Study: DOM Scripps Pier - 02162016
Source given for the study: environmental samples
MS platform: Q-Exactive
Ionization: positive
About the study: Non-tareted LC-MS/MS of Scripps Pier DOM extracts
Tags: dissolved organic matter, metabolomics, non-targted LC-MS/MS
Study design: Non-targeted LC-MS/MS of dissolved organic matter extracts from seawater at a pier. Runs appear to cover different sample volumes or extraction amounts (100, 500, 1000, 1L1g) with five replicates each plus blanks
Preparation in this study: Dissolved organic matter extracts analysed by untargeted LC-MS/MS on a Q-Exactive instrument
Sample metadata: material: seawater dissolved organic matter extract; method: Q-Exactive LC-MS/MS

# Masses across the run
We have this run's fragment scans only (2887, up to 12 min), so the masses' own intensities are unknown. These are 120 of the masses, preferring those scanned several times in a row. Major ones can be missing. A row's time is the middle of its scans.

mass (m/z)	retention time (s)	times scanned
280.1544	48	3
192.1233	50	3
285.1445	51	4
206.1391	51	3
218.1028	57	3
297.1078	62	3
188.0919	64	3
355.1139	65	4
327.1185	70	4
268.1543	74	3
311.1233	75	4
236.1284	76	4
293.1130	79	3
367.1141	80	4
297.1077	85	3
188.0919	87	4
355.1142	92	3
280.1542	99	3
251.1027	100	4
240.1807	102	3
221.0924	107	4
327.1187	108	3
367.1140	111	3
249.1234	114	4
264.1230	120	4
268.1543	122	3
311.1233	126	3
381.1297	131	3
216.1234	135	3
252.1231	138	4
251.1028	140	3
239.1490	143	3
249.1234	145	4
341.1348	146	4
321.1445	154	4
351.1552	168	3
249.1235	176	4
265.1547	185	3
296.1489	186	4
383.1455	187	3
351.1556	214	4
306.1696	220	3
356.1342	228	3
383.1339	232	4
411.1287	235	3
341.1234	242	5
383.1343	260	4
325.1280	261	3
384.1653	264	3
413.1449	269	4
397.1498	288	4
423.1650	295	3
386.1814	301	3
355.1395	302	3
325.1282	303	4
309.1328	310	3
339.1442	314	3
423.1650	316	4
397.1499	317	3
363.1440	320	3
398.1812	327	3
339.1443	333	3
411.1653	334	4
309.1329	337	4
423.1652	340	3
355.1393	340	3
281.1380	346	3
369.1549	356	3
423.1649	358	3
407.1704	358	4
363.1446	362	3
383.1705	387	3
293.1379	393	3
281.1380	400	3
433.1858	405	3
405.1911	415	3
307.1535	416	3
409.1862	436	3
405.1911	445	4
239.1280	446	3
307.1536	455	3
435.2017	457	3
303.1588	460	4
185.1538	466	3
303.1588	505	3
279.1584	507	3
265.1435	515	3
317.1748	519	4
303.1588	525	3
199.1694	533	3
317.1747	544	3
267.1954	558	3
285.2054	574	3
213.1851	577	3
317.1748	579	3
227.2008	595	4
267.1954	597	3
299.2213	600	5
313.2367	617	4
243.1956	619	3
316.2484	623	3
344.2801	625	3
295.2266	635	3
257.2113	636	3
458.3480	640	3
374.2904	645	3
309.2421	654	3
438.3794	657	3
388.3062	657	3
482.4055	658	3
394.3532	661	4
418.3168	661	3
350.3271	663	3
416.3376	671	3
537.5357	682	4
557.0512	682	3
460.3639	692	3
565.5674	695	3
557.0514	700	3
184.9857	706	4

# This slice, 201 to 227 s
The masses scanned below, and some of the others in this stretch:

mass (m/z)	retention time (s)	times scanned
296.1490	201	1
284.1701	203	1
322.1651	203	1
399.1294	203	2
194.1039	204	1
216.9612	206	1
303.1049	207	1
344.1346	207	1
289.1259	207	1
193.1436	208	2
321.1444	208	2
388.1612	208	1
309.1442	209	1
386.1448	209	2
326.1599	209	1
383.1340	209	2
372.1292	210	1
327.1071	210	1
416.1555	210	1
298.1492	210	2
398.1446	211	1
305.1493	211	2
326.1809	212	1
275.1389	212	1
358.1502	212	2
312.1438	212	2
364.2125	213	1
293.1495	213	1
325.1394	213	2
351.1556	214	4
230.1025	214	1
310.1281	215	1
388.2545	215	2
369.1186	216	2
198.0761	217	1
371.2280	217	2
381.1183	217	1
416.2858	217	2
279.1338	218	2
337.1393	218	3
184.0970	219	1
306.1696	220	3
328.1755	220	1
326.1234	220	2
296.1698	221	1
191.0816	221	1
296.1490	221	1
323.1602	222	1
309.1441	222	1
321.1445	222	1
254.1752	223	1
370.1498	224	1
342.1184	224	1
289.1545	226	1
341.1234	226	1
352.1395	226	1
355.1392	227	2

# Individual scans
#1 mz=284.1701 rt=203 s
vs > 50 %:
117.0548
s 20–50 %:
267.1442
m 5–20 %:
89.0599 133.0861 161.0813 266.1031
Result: [M+NH4]+ of C11H22O7; best candidate, uncertain: COC(=O)COCCOCCOCCOCCO.
Peak formulas, by exact mass: 267.1442: C11H23O7+ (NH3 lost); 133.0861: C6H13O3+; 117.0548: C5H9O3+; 89.0599: C4H9O2+
Chance of each structure for C11H22O7 [M+NH4]+: COC(=O)COCCOCCOCCOCCO 69%; other 31%

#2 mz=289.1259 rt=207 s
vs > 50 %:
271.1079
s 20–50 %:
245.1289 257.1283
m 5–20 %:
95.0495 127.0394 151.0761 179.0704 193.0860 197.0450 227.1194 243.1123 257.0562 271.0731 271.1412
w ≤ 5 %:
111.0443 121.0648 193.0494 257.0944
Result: Comes out with scan 1, and together they fit one molecule, C11H22O7, as [M+NH4]+ there and [M+Na]+ here. From this scan alone: Fragments with one fitting formula: 95.0495 C6H7O+. Formula: undetermined. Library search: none.

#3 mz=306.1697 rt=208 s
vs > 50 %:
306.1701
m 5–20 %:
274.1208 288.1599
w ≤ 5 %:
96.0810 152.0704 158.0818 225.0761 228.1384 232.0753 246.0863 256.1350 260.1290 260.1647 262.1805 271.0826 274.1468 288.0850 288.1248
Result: Likely formula C17H23NO4 ([M+H]+, ion C17H24NO4+).
Peak formulas, by exact mass: 306.1701: C17H24NO4+ precursor; 288.1599: C17H22NO3+ (H2O lost); 274.1208: C16H18O4+•; 262.1805: C16H24NO2+ (CO2 lost); 260.1647: C16H22NO2+ (CH2O2 lost); 260.1290: C15H18NO3+ (C2H6O lost); 228.1384: C15H18NO+ (C2H6O3 lost); 158.0818: C7H12NO3+; 152.0704: C8H10NO2+; 96.0810: C6H10N+
Chance of each structure for C17H23NO4 [M+H]+: COC1CC=C2CCN3CCCC4(O)COC(=O)C=C4C23C1 9%; COC1CC=C2CCN3CCCC4(CO)OC(=O)C=C4C23C1 3%; other 88%

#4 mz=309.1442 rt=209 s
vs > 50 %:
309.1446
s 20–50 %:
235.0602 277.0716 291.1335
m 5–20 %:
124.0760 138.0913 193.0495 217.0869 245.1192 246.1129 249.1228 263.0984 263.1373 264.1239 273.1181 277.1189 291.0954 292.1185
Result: Ion formula C15H21N2O5+; adduct and structure open.
Peak formulas, by exact mass: 309.1446: C15H21N2O5+ precursor; 292.1185: C15H18NO5+ (NH3 lost); 291.1335: C15H19N2O4+ (H2O lost); 277.1189: C14H17N2O4+ (CH4O lost); 264.1239: C14H18NO4+ (CH3NO lost); 246.1129: C14H16NO3+ (CH5NO2 lost); 235.0602: C12H11O5+ (C3H10N2 lost); 217.0869: C13H13O3+ (C2H8N2O2 lost); 193.0495: C10H9O4+; 138.0913: C8H12NO+; 124.0760: C7H10NO+

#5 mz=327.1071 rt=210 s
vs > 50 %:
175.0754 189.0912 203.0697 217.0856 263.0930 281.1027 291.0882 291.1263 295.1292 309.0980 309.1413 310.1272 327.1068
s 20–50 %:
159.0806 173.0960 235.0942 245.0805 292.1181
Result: Likely formula C15H18O8 ([M+H]+, ion C15H19O8+).

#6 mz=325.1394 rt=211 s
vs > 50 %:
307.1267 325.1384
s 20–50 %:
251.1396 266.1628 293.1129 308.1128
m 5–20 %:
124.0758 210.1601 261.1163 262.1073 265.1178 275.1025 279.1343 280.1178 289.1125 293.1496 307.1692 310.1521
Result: Ion formula C15H21N2O6+; adduct and structure open.
Peak formulas, by exact mass: 325.1384: C15H21N2O6+ precursor; 308.1128: C15H18NO6+ (NH3 lost); 293.1129: C14H17N2O5+ (CH4O lost); 280.1178: C14H18NO5+ (CH3NO lost); 279.1343: C14H19N2O4+ (CH2O2 lost); 275.1025: C14H15N2O4+; 265.1178: C13H17N2O4+ (C2H4O2 lost); 262.1073: C14H16NO4+ (CH5NO2 lost); 251.1396: C13H19N2O3+ (C2H2O3 lost); 124.0758: C7H10NO+

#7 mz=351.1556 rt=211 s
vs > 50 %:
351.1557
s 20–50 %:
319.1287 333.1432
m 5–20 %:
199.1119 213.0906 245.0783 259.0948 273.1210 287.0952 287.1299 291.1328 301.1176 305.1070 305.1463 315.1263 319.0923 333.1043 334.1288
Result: Tentative composition C17H23N2O6+.

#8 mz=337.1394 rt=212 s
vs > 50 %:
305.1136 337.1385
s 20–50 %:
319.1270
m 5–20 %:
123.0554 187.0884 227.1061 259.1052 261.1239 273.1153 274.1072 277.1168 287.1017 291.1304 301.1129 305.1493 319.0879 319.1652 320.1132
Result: Ion formula C16H21N2O6+; adduct and structure open.

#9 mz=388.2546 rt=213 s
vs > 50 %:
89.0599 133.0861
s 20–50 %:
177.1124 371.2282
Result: Octaethylene glycol, OCCOCCOCCOCCOCCOCCOCCOCCO; C16H34O9, [M+NH4]+. No standard was run.
Peak formulas, by exact mass: 371.2282: C16H35O9+ (NH3 lost); 177.1124: C8H17O4+; 133.0861: C6H13O3+; 89.0599: C4H9O2+
Chance of each structure for C16H34O9 [M+NH4]+: Octaethylene glycol, OCCOCCOCCOCCOCCOCCOCCOCCO 91%; other 9%

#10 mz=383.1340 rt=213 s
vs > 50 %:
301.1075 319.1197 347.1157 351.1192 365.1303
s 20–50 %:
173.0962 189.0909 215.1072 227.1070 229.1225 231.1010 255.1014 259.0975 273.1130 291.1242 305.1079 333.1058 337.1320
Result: Formula: undetermined. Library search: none.

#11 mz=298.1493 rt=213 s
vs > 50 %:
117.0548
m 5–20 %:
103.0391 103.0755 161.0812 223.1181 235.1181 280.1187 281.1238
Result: [M+NH4]+ of C11H20O8; best candidate, uncertain: COC(=O)COCCOCCOCCOCC(=O)O.
Peak formulas, by exact mass: 281.1238: C11H21O8+ (NH3 lost); 235.1181: C10H19O6+ (CH5NO2 lost); 223.1181: C9H19O6+ (C2H5NO2 lost); 161.0812: C7H13O4+; 117.0548: C5H9O3+; 103.0755: C5H11O2+; 103.0391: C4H7O3+
Chance of each structure for C11H20O8 [M+NH4]+: COC(=O)COCCOCCOCCOCC(=O)O 56%; other 44%

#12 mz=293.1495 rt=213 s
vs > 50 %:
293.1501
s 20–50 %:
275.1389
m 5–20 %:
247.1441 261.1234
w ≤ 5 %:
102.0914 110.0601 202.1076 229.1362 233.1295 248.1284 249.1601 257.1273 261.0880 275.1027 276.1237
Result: Ion formula C15H21N2O4+; adduct and structure open.
Peak formulas, by exact mass: 293.1501: C15H21N2O4+ precursor; 276.1237: C15H18NO4+ (NH3 lost); 275.1389: C15H19N2O3+ (H2O lost); 261.1234: C14H17N2O3+ (CH4O lost); 249.1601: C14H21N2O2+ (CO2 lost); 248.1284: C14H18NO3+ (CH3NO lost); 247.1441: C14H19N2O2+ (CH2O2 lost); 233.1295: C13H17N2O2+ (C2H4O2 lost); 202.1076: C9H16NO4+ (C6H5N lost); 110.0601: C6H8NO+; 102.0914: C5H12NO+

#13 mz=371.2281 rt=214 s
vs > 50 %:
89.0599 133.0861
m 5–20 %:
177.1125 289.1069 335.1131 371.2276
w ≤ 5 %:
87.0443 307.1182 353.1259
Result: Comes out with scan 9, and together they fit one molecule, C16H34O9, as [M+NH4]+ there and [M+H]+ here. [M+H]+ of C16H34O9; best candidate, uncertain: Octaethylene glycol, OCCOCCOCCOCCOCCOCCOCCOCCO.
Peak formulas, by exact mass: 371.2276: C16H35O9+ precursor; 177.1125: C8H17O4+; 133.0861: C6H13O3+; 89.0599: C4H9O2+; 87.0443: C4H7O2+
Chance of each structure for C16H34O9 [M+H]+: Octaethylene glycol, OCCOCCOCCOCCOCCOCCOCCOCCO 64%; other 36%

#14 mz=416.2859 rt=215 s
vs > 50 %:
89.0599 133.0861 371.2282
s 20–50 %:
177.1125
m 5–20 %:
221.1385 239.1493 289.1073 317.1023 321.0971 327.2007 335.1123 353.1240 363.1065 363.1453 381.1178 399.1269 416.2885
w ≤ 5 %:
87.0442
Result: Likely formula C18H38O9 ([M+NH4]+, ion C18H42NO9+).
Peak formulas, by exact mass: 416.2885: C18H42NO9+ precursor; 371.2282: C16H35O9+ (C2H7N lost); 239.1493: C10H23O6+; 221.1385: C10H21O5+; 177.1125: C8H17O4+; 133.0861: C6H13O3+; 89.0599: C4H9O2+; 87.0442: C4H7O2+

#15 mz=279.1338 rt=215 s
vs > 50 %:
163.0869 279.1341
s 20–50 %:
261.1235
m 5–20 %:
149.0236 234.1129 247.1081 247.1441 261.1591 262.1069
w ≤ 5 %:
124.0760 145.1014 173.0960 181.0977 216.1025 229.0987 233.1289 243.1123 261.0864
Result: Tentative composition C14H19N2O4+.
Peak formulas, by exact mass: 279.1341: C14H19N2O4+ precursor; 262.1069: C14H16NO4+ (NH3 lost); 261.1235: C14H17N2O3+ (H2O lost); 247.1081: C13H15N2O3+ (CH4O lost); 243.1123: C14H15N2O2+ (2 H2O lost); 234.1129: C13H16NO3+ (CH3NO lost); 233.1289: C13H17N2O2+ (CH2O2 lost); 216.1025: C13H14NO2+ (CH5NO2 lost); 181.0977: C9H13N2O2+ (C5H6O2 lost); 173.0960: C12H13O+; 163.0869: C9H11N2O+; 149.0236: C8H5O3+; 145.1014: C11H13+; 124.0760: C7H10NO+

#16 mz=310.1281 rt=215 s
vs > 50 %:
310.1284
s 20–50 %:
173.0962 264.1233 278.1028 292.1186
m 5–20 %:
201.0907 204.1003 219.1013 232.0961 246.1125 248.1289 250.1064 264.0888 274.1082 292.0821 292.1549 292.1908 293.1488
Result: Likely formula C15H19NO6 ([M+H]+, ion C15H20NO6+).
Peak formulas, by exact mass: 310.1284: C15H20NO6+ precursor; 292.1186: C15H18NO5+ (H2O lost); 278.1028: C14H16NO5+ (CH4O lost); 274.1082: C15H16NO4+ (2 H2O lost); 264.1233: C14H18NO4+ (CH2O2 lost); 248.1289: C14H18NO3+ (CH2O3 lost); 246.1125: C14H16NO3+ (CH2O2 + H2O lost); 219.1013: C13H15O3+ (C2H5NO3 lost); 201.0907: C13H13O2+; 173.0962: C12H13O+

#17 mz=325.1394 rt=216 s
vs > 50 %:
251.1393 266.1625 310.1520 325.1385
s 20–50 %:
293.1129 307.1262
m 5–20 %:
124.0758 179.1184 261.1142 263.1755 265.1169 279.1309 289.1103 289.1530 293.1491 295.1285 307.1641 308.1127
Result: Tentative composition C15H21N2O6+.

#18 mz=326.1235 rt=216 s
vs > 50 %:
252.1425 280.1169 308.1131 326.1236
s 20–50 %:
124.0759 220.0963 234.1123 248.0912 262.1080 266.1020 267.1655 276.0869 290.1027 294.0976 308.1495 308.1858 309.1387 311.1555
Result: Likely formula C15H19NO7 ([M+H]+, ion C15H20NO7+).
Peak formulas, by exact mass: 326.1236: C15H20NO7+ precursor; 308.1131: C15H18NO6+ (H2O lost); 294.0976: C14H16NO6+ (CH4O lost); 290.1027: C15H16NO5+ (2 H2O lost); 276.0869: C14H14NO5+; 266.1020: C13H16NO5+ (C2H4O2 lost); 262.1080: C14H16NO4+ (CH2O2 + H2O lost); 248.0912: C13H14NO4+ (C2H6O3 lost); 234.1123: C13H16NO3+ (C2H4O4 lost); 220.0963: C12H14NO3+; 124.0759: C7H10NO+

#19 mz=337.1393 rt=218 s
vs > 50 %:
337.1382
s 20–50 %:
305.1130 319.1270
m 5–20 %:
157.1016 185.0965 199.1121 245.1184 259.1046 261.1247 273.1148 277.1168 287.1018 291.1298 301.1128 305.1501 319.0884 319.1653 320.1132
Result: Ion formula C16H21N2O6+; adduct and structure open.

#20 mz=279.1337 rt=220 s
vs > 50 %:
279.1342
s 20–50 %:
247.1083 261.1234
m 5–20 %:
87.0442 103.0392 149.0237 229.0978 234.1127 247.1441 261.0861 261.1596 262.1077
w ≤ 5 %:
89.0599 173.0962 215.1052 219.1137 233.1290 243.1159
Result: Tentative composition C14H19N2O4+.
Peak formulas, by exact mass: 279.1342: C14H19N2O4+ precursor; 262.1077: C14H16NO4+ (NH3 lost); 261.1234: C14H17N2O3+ (H2O lost); 247.1083: C13H15N2O3+ (CH4O lost); 234.1127: C13H16NO3+ (CH3NO lost); 233.1290: C13H17N2O2+ (CH2O2 lost); 229.0978: C13H13N2O2+; 219.1137: C12H15N2O2+ (C2H4O2 lost); 173.0962: C12H13O+; 149.0237: C8H5O3+; 103.0392: C4H7O3+; 87.0442: C4H7O2+

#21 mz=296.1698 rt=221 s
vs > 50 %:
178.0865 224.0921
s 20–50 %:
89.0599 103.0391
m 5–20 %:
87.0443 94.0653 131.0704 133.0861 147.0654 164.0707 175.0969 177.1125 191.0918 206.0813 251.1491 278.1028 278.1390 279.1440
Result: Tentative composition C12H26NO7+. This scan alone may not settle the call.
Peak formulas, by exact mass: 279.1440: C12H23O7+ (NH3 lost); 251.1491: C11H23O6+ (CH3NO lost); 191.0918: C8H15O5+; 178.0865: C10H12NO2+; 177.1125: C8H17O4+; 175.0969: C8H15O4+; 164.0707: C9H10NO2+; 147.0654: C6H11O4+; 133.0861: C6H13O3+; 131.0704: C6H11O3+; 103.0391: C4H7O3+; 89.0599: C4H9O2+; 87.0443: C4H7O2+

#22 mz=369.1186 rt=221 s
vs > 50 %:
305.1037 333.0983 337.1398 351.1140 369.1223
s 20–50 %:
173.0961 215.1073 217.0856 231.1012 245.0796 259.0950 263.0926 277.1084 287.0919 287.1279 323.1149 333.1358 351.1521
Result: Losses from the precursor: 2 H2O to 333.0983, CH2O2 + H2O to 305.1037. Formula: undetermined. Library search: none.

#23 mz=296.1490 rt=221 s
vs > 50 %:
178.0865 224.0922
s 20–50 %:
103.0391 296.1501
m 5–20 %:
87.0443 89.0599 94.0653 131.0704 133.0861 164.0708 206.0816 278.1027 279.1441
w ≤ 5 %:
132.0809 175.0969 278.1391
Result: Formula only (level 4): ion C15H22NO5+; adduct uncertain.
Peak formulas, by exact mass: 296.1501: C15H22NO5+ precursor; 278.1391: C15H20NO4+ (H2O lost); 224.0922: C11H14NO4+ (C4H8O lost); 206.0816: C11H12NO3+ (C4H10O2 lost); 178.0865: C10H12NO2+; 175.0969: C8H15O4+; 164.0708: C9H10NO2+; 133.0861: C6H13O3+; 132.0809: C9H10N+; 131.0704: C6H11O3+; 103.0391: C4H7O3+; 94.0653: C6H8N+; 89.0599: C4H9O2+; 87.0443: C4H7O2+

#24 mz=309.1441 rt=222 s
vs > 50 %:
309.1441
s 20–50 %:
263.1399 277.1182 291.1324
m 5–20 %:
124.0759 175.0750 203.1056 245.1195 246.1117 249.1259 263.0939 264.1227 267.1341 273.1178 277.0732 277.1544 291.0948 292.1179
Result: Ion formula C15H21N2O5+; adduct and structure open.
Peak formulas, by exact mass: 309.1441: C15H21N2O5+ precursor; 292.1179: C15H18NO5+ (NH3 lost); 277.1182: C14H17N2O4+ (CH4O lost); 267.1341: C13H19N2O4+ (C2H2O lost); 264.1227: C14H18NO4+ (CH3NO lost); 263.1399: C14H19N2O3+ (CH2O2 lost); 175.0750: C11H11O2+; 124.0759: C7H10NO+

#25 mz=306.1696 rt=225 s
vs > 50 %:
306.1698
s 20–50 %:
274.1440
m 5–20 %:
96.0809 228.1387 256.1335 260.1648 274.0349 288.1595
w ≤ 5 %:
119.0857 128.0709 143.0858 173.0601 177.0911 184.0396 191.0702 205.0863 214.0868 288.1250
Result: Likely formula C17H23NO4 ([M+H]+, ion C17H24NO4+).
Peak formulas, by exact mass: 306.1698: C17H24NO4+ precursor; 288.1595: C17H22NO3+ (H2O lost); 274.1440: C16H20NO3+ (CH4O lost); 260.1648: C16H22NO2+ (CH2O2 lost); 256.1335: C16H18NO2+; 228.1387: C15H18NO+ (C2H6O3 lost); 205.0863: C12H13O3+; 191.0702: C11H11O3+; 177.0911: C11H13O2+; 173.0601: C11H9O2+; 143.0858: C11H11+; 128.0709: C6H10NO2+; 119.0857: C9H11+; 96.0809: C6H10N+

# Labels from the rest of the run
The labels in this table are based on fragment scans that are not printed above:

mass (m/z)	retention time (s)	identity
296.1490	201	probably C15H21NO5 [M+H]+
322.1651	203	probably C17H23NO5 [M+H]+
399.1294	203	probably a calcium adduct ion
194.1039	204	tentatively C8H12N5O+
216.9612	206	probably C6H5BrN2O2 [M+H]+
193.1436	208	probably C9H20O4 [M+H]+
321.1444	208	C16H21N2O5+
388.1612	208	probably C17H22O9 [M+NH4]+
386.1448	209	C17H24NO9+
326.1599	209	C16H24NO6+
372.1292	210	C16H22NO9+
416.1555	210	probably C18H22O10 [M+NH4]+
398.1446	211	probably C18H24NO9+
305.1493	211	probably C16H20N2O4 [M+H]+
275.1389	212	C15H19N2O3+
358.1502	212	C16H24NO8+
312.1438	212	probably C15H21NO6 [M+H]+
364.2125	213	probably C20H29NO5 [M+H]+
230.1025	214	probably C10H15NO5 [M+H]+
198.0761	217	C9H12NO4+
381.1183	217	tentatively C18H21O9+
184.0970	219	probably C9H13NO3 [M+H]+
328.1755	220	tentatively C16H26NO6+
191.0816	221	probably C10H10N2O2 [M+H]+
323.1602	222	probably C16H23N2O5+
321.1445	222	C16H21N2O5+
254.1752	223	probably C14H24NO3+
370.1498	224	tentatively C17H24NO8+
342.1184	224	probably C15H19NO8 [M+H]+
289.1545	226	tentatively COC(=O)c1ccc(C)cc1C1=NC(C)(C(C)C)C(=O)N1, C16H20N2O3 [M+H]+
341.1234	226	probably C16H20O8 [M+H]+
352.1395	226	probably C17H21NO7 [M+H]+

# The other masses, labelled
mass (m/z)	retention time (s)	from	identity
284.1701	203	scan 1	tentatively COC(=O)COCCOCCOCCOCCO, C11H22O7 [M+NH4]+, usually a lab contaminant
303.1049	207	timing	probably [M+Na]+ of the molecule that gives 298.1492 (tentatively COC(=O)COCCOCCOCCOCC(=O)O), usually a lab contaminant
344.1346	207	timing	probably [M+NH4]+ of the molecule that gives 327.1071 (C15H18O8)
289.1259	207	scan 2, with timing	probably [M+Na]+ of the molecule that gives 284.1701 (tentatively COC(=O)COCCOCCOCCOCCO), usually a lab contaminant
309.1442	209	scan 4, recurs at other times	C15H21N2O5+ (perhaps background, or a peak's tail)
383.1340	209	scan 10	unknown
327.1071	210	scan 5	probably C15H18O8 [M+H]+
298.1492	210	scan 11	tentatively COC(=O)COCCOCCOCCOCC(=O)O, C11H20O8 [M+NH4]+, usually a lab contaminant
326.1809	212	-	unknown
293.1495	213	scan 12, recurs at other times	C15H21N2O4+ (perhaps background, or a peak's tail)
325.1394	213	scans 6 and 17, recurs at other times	C15H21N2O6+ (perhaps background, or a peak's tail)
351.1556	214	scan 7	tentatively C17H23N2O6+
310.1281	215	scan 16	probably C15H19NO6 [M+H]+
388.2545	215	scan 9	Octaethylene glycol, C16H34O9 [M+NH4]+, usually a lab contaminant
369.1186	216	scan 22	unknown
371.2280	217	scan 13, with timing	probably [M+H]+ of the molecule that gives 388.2545 (Octaethylene glycol), usually a lab contaminant
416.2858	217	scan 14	probably C18H38O9 [M+NH4]+, in a PEG-type series, so probably a contaminant
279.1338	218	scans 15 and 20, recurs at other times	tentatively C14H19N2O4+ (perhaps background, or a peak's tail)
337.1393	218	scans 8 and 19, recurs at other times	probably C16H21N2O6+ (perhaps background, or a peak's tail)
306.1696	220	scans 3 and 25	probably C17H23NO4 [M+H]+
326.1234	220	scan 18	probably C15H19NO7 [M+H]+
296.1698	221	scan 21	tentatively C12H26NO7+
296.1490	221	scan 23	C15H22NO5+
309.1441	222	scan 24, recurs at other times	C15H21N2O5+ (perhaps background, or a peak's tail)
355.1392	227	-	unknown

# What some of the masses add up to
- At 203 s, 2 masses probably come from one molecule, tentatively COC(=O)COCCOCCOCCOCCO (C11H22O7), usually a lab contaminant: 284.1701 [M+NH4]+ and 289.1259 [M+Na]+.
- At 210 s, 2 masses probably come from one molecule, C15H18O8: 327.1071 [M+H]+ and 344.1346 [M+NH4]+.
- At 210 s, 2 masses probably come from one molecule, tentatively COC(=O)COCCOCCOCCOCC(=O)O (C11H20O8), usually a lab contaminant: 298.1492 [M+NH4]+ and 303.1049 [M+Na]+.
- At 215 s, 2 masses probably come from one molecule, Octaethylene glycol (C16H34O9), usually a lab contaminant: 388.2545 [M+NH4]+ and 371.2280 [M+H]+.